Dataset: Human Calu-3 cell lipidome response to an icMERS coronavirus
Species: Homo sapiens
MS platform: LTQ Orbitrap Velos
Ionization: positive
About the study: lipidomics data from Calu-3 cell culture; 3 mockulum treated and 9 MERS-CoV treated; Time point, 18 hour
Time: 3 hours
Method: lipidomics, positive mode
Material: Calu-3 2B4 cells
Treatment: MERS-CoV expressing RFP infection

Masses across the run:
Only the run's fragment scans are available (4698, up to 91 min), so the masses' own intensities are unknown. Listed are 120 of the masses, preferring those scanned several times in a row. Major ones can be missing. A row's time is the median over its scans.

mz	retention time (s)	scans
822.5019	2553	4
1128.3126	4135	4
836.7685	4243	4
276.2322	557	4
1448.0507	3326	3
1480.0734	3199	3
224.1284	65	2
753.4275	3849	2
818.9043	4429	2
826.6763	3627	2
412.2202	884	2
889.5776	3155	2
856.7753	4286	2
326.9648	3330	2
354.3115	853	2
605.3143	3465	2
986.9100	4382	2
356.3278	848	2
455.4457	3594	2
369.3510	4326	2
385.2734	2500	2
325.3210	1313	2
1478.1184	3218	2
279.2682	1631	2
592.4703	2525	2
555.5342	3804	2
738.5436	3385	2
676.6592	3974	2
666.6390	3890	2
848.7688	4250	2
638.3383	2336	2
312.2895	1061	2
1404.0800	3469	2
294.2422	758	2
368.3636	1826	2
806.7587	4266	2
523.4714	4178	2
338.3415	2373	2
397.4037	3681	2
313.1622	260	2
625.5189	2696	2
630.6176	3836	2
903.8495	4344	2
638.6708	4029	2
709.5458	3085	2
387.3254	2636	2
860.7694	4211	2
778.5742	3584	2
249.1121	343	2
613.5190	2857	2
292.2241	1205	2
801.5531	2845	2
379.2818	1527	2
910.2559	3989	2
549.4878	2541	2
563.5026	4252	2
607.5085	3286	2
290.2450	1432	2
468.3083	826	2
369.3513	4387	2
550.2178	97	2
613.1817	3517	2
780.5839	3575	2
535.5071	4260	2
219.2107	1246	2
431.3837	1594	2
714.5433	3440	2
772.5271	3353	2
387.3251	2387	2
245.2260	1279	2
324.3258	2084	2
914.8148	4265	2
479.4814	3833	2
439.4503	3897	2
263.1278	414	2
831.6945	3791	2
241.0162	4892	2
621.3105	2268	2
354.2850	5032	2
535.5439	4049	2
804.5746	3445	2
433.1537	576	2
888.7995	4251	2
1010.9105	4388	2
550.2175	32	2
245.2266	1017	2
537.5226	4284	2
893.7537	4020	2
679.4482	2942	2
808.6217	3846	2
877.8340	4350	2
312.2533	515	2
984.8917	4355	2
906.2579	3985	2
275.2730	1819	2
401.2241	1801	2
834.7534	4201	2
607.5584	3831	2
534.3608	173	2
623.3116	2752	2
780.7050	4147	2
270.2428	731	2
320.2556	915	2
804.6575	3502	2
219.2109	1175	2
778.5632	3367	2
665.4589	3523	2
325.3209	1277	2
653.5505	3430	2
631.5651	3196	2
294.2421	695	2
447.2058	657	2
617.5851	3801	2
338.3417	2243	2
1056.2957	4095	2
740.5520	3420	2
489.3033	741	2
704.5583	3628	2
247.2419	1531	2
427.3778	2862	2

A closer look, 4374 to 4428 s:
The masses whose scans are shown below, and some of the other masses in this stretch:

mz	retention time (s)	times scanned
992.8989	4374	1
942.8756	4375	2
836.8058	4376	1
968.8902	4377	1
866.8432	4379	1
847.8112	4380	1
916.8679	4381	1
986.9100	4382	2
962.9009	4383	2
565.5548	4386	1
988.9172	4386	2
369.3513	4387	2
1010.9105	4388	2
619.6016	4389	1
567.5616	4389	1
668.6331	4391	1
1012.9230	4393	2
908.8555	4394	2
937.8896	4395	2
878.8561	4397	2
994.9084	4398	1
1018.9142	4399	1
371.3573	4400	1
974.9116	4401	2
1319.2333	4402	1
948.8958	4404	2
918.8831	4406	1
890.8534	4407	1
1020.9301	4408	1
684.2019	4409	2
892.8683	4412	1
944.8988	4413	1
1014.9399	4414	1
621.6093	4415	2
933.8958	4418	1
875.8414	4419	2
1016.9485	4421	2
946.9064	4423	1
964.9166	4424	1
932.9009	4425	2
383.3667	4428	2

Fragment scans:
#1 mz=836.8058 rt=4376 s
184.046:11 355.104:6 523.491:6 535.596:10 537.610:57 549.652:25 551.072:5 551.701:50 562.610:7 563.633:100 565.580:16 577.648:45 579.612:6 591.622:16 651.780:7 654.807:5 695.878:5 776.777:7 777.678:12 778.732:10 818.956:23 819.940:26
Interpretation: Best ion formula, uncertain: C53H106NO5+. A better scan would help confirm this.

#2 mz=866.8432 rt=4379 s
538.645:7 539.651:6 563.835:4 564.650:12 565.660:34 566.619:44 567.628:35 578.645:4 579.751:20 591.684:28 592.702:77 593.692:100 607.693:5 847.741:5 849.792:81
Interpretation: Best ion formula, uncertain: C55H110NO5+. The selected precursor is its M+2 isotope peak.

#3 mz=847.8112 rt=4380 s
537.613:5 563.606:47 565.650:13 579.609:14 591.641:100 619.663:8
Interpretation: Best ion formula, uncertain: C55H107O5+. A better scan would help confirm this.
Peaks: 579.609 C39H79O2+ | 591.641 C41H83O+

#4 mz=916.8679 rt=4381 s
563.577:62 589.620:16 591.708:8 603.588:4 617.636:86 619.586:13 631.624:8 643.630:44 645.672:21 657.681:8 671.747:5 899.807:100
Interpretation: Best ion formula, uncertain: C59H114NO5+. A better scan would help confirm this.

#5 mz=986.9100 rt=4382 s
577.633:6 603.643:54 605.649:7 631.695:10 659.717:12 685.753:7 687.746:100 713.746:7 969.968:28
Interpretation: Best ion formula, uncertain: C63H120NO6+.

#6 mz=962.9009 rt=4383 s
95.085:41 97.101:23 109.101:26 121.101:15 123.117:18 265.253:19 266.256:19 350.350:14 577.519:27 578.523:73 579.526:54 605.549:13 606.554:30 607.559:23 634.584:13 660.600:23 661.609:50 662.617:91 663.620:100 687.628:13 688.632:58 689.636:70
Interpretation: Best ion formula, uncertain: C61H118NO6+. The selected precursor is its M+2 isotope peak.

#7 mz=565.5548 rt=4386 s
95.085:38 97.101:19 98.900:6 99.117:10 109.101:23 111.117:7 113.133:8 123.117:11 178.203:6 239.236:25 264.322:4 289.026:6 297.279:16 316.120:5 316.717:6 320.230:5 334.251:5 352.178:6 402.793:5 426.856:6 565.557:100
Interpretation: Small ions: 123.117 C9H15+, 113.133 C8H17+, 111.117 C8H15+, 109.101 C8H13+, 99.117 C7H15+, 97.101 C7H13+, 95.085 C7H11+.

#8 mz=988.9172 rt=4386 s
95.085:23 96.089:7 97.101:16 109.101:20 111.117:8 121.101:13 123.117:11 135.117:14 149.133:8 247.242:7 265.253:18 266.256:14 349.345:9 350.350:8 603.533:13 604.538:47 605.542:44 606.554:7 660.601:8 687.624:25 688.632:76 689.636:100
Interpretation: Best ion formula, uncertain: C63H120NO6+. The selected precursor is its M+2 isotope peak.

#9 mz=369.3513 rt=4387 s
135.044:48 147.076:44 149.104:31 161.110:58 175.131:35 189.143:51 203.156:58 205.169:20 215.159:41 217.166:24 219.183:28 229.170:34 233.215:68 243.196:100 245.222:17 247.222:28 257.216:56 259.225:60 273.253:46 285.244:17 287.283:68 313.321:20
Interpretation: The ion is C27H45+. A better scan would help confirm this. Some main peaks are unassigned, so the spectrum may be mixed.

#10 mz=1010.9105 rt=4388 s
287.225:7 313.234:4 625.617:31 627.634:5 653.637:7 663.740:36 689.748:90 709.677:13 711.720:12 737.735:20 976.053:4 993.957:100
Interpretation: Best ion formula, uncertain: C65H120NO6+.

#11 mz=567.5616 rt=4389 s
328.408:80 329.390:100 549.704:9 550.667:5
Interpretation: Best ion formula, uncertain: C39H71N2+. A better scan would help confirm this.

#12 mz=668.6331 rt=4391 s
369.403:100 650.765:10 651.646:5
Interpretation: Best ion formula, uncertain: C45H82NO2+. A better scan would help confirm this. Some main peaks are unassigned, so the spectrum may be mixed.

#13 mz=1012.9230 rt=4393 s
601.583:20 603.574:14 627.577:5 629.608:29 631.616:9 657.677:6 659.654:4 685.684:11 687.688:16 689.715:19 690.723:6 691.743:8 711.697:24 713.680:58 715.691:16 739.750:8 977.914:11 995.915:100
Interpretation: The ion is C65H122NO6+. A better scan would help confirm this.

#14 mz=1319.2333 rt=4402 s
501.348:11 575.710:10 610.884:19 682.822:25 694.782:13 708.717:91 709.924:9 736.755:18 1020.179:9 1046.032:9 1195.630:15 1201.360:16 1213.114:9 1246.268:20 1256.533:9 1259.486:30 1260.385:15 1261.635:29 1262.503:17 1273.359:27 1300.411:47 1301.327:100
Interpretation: Best ion formula, uncertain: C90H160NO4+. Another ion of the same compound would help confirm this. Some main peaks are unassigned, so the spectrum may be mixed.

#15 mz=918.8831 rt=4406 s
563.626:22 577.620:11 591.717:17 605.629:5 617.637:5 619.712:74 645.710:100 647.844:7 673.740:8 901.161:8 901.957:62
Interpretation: Best ion formula, uncertain: C59H116NO5+. A better scan would help confirm this.

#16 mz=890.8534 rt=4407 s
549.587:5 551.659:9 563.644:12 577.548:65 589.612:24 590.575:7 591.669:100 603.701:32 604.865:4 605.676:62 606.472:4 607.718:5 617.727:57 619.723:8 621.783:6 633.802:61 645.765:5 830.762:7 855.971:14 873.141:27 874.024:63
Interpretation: Best ion formula, uncertain: C57H112NO5+.

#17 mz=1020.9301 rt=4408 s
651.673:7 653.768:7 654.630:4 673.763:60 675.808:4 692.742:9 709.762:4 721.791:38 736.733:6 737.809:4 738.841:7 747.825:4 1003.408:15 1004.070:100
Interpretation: Best ion formula, uncertain: C67H122NO5+. A better scan would help confirm this.

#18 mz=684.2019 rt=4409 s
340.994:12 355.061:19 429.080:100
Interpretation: Reads as siloxane background ion. A better scan would help confirm this.

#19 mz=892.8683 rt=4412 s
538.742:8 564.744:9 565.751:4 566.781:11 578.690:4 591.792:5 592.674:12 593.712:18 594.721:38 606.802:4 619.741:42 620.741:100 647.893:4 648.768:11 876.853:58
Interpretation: Best ion formula, uncertain: C57H114NO5+. A better scan would help confirm this.

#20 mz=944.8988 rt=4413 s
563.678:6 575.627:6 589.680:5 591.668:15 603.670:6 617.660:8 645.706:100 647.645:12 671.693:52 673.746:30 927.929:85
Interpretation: Best ion formula, uncertain: C61H118NO5+. A better scan would help confirm this.

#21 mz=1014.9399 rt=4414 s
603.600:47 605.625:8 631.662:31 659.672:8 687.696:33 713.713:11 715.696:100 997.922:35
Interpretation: The ion is C65H124NO6+. Class: Glycerolipids. A better scan would help confirm this.
Peaks: 605.625 C41H81O2+ | 659.672 C45H87O2+ | 715.696 C48H91O3+

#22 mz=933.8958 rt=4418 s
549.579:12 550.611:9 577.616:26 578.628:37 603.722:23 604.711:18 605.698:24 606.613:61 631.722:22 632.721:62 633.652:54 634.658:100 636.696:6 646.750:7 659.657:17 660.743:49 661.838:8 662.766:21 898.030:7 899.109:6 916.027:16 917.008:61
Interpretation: Best ion formula, uncertain: C59H117N2O5+. A better scan would help confirm this.

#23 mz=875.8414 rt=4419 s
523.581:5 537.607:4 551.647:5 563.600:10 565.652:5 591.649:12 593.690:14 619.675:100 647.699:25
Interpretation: Best ion formula, uncertain: C57H111O5+.
Peaks: 523.581 C36H75O+ | 619.675 C43H87O+

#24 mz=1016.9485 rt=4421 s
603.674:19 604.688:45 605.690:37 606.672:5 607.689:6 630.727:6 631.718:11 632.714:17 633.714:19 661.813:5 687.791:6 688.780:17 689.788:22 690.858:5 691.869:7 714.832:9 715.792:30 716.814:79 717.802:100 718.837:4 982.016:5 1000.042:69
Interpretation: Best ion formula, uncertain: C65H124NO6+. The selected precursor is its M+2 isotope peak.

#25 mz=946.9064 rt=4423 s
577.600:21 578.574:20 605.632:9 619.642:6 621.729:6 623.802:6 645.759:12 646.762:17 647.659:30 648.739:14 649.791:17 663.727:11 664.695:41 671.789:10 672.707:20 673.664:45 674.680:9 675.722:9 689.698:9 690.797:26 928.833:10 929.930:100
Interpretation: Best ion formula, uncertain: C61H118NO5+. The selected precursor is its M+2 isotope peak.

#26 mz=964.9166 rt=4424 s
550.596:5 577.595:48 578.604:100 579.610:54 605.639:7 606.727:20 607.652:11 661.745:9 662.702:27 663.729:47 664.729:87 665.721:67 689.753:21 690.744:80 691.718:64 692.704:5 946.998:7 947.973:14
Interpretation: Best ion formula, uncertain: C61H120NO6+. The selected precursor is its M+2 isotope peak.

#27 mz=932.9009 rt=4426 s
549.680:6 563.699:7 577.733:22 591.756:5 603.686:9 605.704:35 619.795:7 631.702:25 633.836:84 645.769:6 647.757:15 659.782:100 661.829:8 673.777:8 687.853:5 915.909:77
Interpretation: Best ion formula, uncertain: C60H118NO5+. A better scan would help confirm this.

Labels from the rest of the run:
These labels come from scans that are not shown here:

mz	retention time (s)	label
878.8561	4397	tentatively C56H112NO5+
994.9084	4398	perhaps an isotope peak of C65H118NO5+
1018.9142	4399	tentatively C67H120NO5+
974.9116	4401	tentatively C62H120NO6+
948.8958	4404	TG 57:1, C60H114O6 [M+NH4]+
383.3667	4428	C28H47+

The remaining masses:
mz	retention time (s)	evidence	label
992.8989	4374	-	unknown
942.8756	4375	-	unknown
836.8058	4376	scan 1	tentatively C53H106NO5+
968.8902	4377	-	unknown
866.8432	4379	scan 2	perhaps an isotope peak of C55H110NO5+
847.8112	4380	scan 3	tentatively C55H107O5+
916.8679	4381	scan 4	tentatively C59H114NO5+
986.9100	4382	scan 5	tentatively C63H120NO6+
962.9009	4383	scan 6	perhaps an isotope peak of C61H118NO6+
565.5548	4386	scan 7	unknown
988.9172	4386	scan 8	perhaps an isotope peak of C63H120NO6+
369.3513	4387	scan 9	probably C27H45+ (the spectrum may be mixed)
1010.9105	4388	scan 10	tentatively C65H120NO6+
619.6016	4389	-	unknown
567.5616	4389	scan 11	tentatively C39H71N2+
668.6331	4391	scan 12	tentatively C45H82NO2+ (the spectrum may be mixed)
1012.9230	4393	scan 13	probably C65H122NO6+
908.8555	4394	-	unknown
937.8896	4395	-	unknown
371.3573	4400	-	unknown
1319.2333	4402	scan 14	tentatively C90H160NO4+ (the spectrum may be mixed)
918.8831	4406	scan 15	tentatively C59H116NO5+
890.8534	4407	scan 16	tentatively C57H112NO5+
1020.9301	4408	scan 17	tentatively C67H122NO5+
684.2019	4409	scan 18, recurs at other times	probably a siloxane background ion (perhaps background, or a peak's tail)
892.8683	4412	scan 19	tentatively C57H114NO5+
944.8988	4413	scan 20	tentatively C61H118NO5+
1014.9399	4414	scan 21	probably C65H124NO6+
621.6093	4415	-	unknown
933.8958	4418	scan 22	tentatively C59H117N2O5+
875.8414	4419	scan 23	tentatively C57H111O5+
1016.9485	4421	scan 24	perhaps an isotope peak of C65H124NO6+
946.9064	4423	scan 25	perhaps an isotope peak of C61H118NO5+
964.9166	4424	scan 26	perhaps an isotope peak of C61H120NO6+
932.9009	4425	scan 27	tentatively C60H118NO5+